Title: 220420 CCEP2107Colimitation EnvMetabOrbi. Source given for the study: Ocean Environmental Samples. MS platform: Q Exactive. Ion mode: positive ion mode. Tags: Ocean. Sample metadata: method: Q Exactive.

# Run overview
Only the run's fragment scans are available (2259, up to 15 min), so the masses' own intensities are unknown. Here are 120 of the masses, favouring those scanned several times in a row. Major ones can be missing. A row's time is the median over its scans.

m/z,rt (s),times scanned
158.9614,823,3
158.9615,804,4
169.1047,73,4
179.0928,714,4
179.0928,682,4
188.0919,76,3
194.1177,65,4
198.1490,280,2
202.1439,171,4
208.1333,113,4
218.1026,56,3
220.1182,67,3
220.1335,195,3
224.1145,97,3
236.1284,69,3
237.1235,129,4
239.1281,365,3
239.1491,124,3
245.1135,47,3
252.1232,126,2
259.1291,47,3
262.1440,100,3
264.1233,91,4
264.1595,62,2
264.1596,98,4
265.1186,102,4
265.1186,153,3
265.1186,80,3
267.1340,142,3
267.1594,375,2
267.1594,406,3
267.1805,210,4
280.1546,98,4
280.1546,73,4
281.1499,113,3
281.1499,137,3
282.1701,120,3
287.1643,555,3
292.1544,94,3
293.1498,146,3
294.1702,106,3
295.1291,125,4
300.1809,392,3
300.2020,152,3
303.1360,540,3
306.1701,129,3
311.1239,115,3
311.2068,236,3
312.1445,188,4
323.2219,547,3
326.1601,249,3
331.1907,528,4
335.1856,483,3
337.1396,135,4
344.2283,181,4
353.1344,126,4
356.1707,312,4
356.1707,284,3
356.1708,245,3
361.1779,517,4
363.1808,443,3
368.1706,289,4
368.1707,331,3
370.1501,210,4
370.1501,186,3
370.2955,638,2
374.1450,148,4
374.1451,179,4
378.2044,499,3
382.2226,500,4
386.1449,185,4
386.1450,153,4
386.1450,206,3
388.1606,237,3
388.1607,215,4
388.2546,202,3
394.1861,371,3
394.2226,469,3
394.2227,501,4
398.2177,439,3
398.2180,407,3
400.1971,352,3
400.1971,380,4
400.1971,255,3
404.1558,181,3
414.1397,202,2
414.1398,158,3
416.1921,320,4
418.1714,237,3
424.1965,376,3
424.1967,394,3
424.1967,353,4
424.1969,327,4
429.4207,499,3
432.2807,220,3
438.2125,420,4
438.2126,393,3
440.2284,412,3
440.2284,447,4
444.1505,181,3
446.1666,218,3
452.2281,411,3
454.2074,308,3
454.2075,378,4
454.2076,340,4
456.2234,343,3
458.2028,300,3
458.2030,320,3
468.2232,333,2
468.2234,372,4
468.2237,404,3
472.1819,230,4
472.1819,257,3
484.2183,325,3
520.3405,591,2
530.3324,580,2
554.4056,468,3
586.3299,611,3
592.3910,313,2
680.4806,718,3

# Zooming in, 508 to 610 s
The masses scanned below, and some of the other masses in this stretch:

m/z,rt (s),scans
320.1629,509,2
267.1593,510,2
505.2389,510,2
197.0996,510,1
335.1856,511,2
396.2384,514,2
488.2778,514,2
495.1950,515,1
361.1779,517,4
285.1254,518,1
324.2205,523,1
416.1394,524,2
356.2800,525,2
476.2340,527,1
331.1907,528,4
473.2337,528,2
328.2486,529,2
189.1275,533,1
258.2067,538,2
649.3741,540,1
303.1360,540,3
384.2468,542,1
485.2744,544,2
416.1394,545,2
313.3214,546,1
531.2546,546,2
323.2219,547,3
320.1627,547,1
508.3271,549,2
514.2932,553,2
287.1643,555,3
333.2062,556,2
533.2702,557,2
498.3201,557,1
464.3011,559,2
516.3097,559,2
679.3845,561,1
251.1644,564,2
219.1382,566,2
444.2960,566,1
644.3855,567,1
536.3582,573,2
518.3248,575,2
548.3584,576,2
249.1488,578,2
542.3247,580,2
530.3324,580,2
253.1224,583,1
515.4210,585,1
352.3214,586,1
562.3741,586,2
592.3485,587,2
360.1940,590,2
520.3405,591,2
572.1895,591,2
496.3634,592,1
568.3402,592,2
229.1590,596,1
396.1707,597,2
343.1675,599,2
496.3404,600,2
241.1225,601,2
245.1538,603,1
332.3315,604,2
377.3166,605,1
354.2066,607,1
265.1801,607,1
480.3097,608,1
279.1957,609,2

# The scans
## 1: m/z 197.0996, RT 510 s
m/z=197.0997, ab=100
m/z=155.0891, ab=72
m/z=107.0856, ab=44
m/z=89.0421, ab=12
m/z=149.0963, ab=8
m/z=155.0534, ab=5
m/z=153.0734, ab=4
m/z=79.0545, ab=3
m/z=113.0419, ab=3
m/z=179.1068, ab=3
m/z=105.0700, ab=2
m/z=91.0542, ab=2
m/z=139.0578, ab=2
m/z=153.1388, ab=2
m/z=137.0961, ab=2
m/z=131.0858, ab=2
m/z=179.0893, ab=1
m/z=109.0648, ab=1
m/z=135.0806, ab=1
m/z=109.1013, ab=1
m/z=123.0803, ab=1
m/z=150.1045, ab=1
Fragment formulas: 155.0891 C9H15S+, 155.0534 C8H11OS+, 153.0734 C9H13S+, 149.0963 C10H13O+, 107.0856 C8H11+, 89.0421 C4H9S+. Composition C11H17OS+; not identified further. Confidence 0.92.

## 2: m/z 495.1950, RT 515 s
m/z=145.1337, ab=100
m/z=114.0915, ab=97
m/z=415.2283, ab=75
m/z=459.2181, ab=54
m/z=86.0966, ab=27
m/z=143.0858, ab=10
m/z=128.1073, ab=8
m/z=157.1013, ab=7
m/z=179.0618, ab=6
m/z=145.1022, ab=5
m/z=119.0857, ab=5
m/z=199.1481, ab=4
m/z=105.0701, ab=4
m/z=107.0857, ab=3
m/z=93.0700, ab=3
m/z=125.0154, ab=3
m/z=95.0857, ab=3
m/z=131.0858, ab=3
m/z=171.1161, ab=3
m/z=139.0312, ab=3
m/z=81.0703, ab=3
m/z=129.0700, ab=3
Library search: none. No confident formula. Losses from the precursor: HCl to 459.2181, HPO3 to 415.2283. By mass alone: 145.1337 C7H17N2O+, 143.0858 C11H11+, 128.1073 C7H14NO+, 114.0915 C6H12NO+, 86.0966 C5H12N+.

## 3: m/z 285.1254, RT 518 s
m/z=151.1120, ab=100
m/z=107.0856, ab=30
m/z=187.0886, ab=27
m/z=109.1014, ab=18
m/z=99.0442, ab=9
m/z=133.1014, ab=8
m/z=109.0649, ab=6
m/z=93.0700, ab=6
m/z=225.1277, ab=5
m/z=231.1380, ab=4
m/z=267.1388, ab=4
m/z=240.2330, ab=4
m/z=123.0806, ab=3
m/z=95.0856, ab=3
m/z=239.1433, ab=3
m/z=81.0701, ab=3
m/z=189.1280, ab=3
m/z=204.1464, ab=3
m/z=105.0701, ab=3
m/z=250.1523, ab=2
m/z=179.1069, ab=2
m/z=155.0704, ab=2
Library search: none. Candidate ion formulas, none certain: C14H22O4P+ 0.86. The first would be C14H21O4P as [M+H]+. Under C14H22O4P+: assigned product ions: 151.1120 C10H15O+, 109.1014 C8H13+, 107.0856 C8H11+.

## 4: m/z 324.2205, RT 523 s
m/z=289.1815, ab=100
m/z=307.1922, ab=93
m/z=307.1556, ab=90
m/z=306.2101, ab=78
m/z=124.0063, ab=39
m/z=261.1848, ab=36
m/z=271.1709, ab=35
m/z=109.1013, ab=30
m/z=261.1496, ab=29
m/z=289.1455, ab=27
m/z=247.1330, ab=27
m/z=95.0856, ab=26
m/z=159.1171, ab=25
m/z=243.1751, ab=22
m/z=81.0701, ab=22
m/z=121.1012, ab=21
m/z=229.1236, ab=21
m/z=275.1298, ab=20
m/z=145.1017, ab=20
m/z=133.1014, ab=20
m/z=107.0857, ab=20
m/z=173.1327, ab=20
Composition C15H34NO4S+; not identified further. This scan alone may not settle the call.

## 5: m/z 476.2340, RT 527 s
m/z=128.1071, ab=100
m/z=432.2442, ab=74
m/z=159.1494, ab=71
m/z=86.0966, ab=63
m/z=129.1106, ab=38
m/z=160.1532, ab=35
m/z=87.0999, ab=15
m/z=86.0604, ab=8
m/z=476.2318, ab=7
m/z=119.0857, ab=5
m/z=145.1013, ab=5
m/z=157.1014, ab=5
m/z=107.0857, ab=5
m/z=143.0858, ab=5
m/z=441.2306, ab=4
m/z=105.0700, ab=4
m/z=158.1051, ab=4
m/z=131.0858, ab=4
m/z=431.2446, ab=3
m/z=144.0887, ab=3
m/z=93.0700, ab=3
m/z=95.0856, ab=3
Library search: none. Candidate ion formulas, none certain: C31H30N3O2+ 0.12. Losses from the precursor: CO2 to 432.2442. By mass alone: 159.1494 C8H19N2O+, 128.1071 C7H14NO+, 119.0857 C9H11+, 86.0966 C5H12N+, 86.0604 C4H8NO+.

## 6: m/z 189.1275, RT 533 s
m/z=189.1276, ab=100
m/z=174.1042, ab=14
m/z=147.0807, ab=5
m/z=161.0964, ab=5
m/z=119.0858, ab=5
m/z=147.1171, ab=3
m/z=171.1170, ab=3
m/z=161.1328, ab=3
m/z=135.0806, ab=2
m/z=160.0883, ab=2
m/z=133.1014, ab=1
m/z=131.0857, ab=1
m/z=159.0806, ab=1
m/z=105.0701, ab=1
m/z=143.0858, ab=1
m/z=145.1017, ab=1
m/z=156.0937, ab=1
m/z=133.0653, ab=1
Fragment formulas: 161.0964 C11H13O+, 147.0807 C10H11O+. Composition C13H17O+; not identified further. Confidence 1.00.

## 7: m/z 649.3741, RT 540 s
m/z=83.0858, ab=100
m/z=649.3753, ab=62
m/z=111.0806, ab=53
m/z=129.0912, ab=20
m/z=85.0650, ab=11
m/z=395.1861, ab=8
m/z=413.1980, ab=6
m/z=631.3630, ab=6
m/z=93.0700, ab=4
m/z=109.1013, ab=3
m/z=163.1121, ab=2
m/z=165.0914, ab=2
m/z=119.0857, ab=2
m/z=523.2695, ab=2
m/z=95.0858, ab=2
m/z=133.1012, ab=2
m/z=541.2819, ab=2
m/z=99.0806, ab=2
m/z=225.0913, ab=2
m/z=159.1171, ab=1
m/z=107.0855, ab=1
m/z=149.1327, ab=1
Fragment formulas: 111.0806 C7H11O+, 83.0858 C6H11+. Formula only (level 4): C39H52O8, [M+H]+.

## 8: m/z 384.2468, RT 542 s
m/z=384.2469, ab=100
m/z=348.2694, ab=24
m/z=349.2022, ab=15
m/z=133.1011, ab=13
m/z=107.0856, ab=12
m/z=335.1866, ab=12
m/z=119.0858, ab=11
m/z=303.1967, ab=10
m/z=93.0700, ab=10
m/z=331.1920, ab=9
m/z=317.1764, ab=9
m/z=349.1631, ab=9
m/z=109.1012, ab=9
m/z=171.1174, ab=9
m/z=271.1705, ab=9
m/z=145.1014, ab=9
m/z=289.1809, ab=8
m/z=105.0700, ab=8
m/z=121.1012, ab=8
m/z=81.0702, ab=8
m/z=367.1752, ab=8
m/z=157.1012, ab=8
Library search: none. No confident formula. Losses from the precursor: HCl to 348.2694. By mass alone: 171.1174 C13H15+, 119.0858 C9H11+, 109.1012 C8H13+, 107.0856 C8H11+, 93.0700 C7H9+.

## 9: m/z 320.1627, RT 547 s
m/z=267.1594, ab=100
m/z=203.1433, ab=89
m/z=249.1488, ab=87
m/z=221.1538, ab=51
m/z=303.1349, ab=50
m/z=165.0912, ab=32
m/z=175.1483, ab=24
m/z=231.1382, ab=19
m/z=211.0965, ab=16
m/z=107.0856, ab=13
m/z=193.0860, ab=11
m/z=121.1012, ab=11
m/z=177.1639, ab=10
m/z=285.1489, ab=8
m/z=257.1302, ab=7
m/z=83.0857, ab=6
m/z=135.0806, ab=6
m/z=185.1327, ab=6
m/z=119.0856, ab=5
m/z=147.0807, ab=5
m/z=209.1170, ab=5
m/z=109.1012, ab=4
Peaks explained: 221.1538 C14H21O2+, 203.1433 C14H19O+. Composition C15H27ClNO4+; not identified further. Confidence 0.99.

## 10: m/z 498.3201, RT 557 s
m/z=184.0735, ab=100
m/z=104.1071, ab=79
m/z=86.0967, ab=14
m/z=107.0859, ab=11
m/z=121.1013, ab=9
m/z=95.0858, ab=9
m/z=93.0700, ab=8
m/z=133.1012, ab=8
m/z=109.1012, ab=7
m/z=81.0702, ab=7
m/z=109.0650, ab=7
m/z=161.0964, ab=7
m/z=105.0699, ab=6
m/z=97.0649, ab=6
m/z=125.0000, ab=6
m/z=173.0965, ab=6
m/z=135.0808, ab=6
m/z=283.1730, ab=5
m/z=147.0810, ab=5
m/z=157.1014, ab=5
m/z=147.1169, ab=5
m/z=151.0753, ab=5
Assigned product ions: 184.0735 C5H15NO4P+, 104.1071 C5H14NO+, 86.0967 C5H12N+. C23H49NO8P+; most likely C23H48NO8P as [M+H]+. No structure assigned. Confidence 0.96.

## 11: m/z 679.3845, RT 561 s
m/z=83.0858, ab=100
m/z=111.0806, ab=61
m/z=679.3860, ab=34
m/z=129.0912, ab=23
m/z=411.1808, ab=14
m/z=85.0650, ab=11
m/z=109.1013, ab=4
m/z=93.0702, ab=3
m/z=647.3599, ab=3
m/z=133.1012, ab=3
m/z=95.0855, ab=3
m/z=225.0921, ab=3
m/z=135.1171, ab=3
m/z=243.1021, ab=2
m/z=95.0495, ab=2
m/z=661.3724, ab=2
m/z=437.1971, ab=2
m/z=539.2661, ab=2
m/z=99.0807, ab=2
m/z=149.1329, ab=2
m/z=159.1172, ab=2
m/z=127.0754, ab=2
Fragments: 411.1808 C24H27O6+, 129.0912 C7H13O2+, 111.0806 C7H11O+, 83.0858 C6H11+. Ion formula probably C40H55O9+. Confidence 0.75.

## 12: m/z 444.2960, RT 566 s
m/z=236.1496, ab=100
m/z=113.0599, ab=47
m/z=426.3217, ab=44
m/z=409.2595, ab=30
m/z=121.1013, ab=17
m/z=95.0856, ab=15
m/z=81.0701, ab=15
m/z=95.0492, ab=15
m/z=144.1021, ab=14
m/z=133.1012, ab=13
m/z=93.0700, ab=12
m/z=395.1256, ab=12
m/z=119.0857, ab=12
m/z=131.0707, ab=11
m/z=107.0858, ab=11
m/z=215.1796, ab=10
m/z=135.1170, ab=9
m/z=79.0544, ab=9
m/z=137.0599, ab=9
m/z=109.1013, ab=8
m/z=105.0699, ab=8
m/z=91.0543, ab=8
Ion formula probably C23H42NO7+. Confidence 0.72.

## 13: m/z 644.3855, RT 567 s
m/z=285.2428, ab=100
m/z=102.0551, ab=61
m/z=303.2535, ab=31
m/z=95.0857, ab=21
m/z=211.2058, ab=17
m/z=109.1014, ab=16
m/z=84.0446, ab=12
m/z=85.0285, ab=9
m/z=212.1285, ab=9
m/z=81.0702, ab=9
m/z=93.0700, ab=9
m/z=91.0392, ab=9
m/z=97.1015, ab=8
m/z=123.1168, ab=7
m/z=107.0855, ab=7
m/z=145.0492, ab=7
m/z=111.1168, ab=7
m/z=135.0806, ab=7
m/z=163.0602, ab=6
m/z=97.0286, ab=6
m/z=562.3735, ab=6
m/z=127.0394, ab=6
Fragment formulas: 303.2535 C17H35O4+, 285.2428 C17H33O3+, 95.0857 C7H11+. Composition C29H58NO14+; not identified further. Confidence 0.99.

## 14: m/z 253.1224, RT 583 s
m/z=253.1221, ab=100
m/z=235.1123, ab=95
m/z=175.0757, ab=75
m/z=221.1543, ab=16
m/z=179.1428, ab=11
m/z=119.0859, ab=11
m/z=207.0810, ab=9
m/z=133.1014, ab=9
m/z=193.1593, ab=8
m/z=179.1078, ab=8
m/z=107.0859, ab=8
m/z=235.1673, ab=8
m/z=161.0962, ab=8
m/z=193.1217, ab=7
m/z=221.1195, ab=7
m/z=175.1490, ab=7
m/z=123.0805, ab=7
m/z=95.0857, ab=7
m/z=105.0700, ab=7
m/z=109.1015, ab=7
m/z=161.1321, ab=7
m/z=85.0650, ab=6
Assigned product ions: 235.1123 C17H15O+, 175.0757 C11H11O2+. C17H17O2+; most likely C17H16O2 as [M+H]+. No structure assigned. Confidence 0.92.

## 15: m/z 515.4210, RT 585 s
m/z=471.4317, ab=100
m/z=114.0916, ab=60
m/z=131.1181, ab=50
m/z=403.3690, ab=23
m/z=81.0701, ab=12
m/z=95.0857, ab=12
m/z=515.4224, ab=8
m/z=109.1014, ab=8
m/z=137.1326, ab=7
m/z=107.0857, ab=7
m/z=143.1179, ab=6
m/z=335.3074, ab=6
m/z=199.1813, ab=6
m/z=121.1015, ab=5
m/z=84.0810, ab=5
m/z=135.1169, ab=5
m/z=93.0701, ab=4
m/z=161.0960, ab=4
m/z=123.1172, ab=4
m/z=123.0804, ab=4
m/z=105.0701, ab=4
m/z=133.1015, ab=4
Fragments: 471.4317 C31H55N2O+, 131.1181 C6H15N2O+, 114.0916 C6H12NO+. C32H55N2O3+; most likely C32H54N2O3 as [M+H]+. No structure assigned. Confidence 0.93.

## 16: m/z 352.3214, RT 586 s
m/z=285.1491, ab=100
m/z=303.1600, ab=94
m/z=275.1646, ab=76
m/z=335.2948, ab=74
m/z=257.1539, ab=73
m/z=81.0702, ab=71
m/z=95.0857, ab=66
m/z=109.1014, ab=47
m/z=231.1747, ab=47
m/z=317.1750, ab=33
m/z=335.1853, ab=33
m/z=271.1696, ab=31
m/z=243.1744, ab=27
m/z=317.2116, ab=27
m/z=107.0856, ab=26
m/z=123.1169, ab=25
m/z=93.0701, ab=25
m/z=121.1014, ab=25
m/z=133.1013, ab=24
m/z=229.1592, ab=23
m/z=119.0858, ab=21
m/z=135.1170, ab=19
Peaks explained: 335.2948 C22H39O2+, 109.1014 C8H13+, 95.0857 C7H11+, 81.0702 C6H9+. C22H42NO2+; most likely C22H38O2 as [M+NH4]+. No structure assigned. Some main peaks are unassigned, so the spectrum may be mixed.

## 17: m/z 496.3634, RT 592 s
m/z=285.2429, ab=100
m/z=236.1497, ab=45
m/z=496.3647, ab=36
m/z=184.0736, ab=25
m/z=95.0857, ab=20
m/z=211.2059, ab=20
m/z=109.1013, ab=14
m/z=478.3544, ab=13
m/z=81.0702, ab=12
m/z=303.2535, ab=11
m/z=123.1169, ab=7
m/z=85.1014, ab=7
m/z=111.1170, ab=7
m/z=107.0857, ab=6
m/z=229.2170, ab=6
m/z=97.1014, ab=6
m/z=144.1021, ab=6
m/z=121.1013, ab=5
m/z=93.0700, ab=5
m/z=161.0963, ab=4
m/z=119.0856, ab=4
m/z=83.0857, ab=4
Peaks explained: 285.2429 C17H33O3+, 236.1497 C10H22NO5+, 95.0857 C7H11+. [M+H]+ of LDGTS 18:3, C28H49NO6 (rule-based lipid annotation).

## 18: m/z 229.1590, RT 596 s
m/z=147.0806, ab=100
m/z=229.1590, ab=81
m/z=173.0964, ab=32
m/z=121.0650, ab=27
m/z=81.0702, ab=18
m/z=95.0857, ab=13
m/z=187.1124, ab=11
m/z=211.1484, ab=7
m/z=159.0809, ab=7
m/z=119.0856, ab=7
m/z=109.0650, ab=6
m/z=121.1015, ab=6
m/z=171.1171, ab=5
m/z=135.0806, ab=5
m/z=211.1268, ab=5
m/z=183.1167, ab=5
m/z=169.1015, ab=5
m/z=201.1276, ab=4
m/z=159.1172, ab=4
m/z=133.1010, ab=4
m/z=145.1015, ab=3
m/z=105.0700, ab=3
Fragments: 173.0964 C12H13O+, 147.0806 C10H11O+, 121.0650 C8H9O+, 81.0702 C6H9+. Composition C16H21O+; not identified further. Confidence 1.00.

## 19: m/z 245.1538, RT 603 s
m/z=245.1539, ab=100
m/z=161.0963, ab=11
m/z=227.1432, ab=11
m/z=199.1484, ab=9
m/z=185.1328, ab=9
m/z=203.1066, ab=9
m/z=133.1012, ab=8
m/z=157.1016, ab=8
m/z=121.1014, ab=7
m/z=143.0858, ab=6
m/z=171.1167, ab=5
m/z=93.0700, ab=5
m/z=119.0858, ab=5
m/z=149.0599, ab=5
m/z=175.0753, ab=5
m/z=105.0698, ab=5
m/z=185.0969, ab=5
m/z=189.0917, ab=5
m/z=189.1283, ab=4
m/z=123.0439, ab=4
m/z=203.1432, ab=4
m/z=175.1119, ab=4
Assigned product ions: 227.1432 C16H19O+, 199.1484 C15H19+, 185.1328 C14H17+, 161.0963 C11H13O+. Composition C16H21O2+; not identified further. Confidence 1.00.

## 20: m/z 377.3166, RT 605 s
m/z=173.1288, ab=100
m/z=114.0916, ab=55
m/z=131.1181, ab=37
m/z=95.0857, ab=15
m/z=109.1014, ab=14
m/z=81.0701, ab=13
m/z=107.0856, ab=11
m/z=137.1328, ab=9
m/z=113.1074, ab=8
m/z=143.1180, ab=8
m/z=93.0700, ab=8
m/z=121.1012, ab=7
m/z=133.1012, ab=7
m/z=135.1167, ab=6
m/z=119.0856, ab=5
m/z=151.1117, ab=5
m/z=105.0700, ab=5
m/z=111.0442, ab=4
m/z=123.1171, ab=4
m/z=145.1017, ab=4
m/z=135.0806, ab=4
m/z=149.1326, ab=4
Fragments: 173.1288 C8H17N2O2+, 131.1181 C6H15N2O+, 114.0916 C6H12NO+, 95.0857 C7H11+. C23H41N2O2+; most likely C23H40N2O2 as [M+H]+. No structure assigned. Confidence 0.96. Class: Prenol lipids.

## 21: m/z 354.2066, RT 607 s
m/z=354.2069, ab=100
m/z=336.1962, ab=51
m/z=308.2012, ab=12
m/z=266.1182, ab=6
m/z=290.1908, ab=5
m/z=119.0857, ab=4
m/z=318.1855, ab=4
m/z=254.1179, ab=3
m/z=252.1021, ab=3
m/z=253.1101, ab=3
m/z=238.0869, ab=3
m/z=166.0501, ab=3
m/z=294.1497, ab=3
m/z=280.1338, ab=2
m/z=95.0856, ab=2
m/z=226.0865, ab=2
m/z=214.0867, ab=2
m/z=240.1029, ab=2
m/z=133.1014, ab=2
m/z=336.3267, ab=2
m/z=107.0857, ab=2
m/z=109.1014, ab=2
Assigned ions: 336.1962 C22H26NO2+, 308.2012 C21H26NO+, 290.1908 C21H24N+, 266.1182 C17H16NO2+. Composition C22H28NO3+; not identified further. Confidence 1.00.

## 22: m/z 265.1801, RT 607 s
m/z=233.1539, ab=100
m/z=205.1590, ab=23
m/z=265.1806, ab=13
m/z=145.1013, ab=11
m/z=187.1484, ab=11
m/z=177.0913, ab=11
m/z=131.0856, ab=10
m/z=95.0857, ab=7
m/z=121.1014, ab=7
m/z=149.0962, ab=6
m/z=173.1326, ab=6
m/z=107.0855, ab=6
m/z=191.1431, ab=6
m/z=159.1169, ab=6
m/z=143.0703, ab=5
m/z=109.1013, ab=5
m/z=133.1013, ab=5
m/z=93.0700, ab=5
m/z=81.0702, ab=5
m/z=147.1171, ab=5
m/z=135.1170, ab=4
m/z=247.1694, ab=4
Assigned product ions: 233.1539 C15H21O2+, 205.1590 C14H21O+, 187.1484 C14H19+, 177.0913 C11H13O2+. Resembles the [M+H-2H2O]+ spectrum of a known compound (COC(=O)C1=CC(O)C23OOC1CC2(C)CCC3C(C)C, m/z 261.1485); the precursor differs by +H4. 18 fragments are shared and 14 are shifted. That gives C16H25O3+. Treat the relationship as a lead only.

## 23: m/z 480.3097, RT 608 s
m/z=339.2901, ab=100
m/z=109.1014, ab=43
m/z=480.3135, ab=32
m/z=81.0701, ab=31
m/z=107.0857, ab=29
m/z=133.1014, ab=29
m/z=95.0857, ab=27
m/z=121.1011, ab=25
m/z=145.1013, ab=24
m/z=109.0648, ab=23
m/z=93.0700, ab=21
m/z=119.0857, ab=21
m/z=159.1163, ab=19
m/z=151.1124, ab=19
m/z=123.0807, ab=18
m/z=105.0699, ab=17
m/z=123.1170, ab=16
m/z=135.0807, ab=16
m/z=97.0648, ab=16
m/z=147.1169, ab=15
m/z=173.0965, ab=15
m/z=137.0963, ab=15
Assigned ions: 339.2901 C21H39O3+, 109.1014 C8H13+, 81.0701 C6H9+. [M+H]+ of LPE 18:1, C23H46NO7P (rule-based lipid annotation).

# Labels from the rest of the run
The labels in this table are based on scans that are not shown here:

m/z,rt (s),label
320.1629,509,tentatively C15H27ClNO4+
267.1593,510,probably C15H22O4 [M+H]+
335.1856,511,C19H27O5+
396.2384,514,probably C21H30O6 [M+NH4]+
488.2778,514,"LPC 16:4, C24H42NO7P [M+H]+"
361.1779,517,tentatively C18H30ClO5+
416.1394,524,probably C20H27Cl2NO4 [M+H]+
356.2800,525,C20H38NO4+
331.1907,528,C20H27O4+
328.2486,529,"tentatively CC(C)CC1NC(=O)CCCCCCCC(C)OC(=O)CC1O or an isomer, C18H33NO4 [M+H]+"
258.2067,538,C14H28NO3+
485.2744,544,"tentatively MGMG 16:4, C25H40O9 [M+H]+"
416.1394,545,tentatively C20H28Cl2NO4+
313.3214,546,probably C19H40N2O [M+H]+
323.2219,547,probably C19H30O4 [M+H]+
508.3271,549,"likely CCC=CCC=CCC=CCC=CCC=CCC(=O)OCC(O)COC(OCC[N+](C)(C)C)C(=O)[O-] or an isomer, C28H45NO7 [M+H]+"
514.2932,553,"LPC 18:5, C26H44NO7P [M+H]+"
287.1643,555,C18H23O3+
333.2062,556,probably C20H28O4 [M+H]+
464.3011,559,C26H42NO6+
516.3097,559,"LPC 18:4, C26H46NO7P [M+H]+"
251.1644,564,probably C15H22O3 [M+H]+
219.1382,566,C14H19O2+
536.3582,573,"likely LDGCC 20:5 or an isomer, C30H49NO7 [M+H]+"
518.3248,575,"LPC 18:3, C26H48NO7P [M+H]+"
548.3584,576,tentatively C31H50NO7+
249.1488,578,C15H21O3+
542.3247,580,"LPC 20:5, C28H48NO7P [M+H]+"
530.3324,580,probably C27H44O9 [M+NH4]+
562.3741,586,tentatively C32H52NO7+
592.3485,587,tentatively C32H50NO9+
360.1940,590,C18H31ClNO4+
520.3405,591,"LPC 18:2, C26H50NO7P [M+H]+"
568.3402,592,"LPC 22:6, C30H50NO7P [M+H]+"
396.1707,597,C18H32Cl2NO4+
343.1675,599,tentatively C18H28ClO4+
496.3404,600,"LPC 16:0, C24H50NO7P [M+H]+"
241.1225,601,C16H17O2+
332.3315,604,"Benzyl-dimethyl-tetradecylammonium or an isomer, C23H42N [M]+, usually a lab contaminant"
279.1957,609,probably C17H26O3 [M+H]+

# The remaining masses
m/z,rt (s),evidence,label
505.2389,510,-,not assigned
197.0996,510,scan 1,C11H17OS+
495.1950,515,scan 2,not assigned
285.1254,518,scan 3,not assigned
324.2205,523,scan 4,probably C15H34NO4S+
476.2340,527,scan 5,not assigned
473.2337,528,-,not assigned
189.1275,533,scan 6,C13H17O+
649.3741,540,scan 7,probably C39H52O8 [M+H]+
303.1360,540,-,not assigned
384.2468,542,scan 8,not assigned
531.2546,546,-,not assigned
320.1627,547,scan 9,C15H27ClNO4+
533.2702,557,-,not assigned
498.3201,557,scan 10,probably C23H48NO8P [M+H]+
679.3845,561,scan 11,tentatively C40H55O9+
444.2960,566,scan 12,tentatively C23H42NO7+
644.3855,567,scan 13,C29H58NO14+
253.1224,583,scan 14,probably C17H16O2 [M+H]+
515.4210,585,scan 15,probably C32H54N2O3 [M+H]+
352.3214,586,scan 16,probably C22H38O2 [M+NH4]+ (the spectrum may be mixed)
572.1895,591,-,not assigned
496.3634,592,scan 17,"LDGTS 18:3, C28H49NO6 [M+H]+"
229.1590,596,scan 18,C16H21O+
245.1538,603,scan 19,C16H21O2+
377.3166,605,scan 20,probably C23H40N2O2 [M+H]+
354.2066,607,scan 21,C22H28NO3+
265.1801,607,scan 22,C16H25O3+
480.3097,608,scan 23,"LPE 18:1, C23H46NO7P [M+H]+"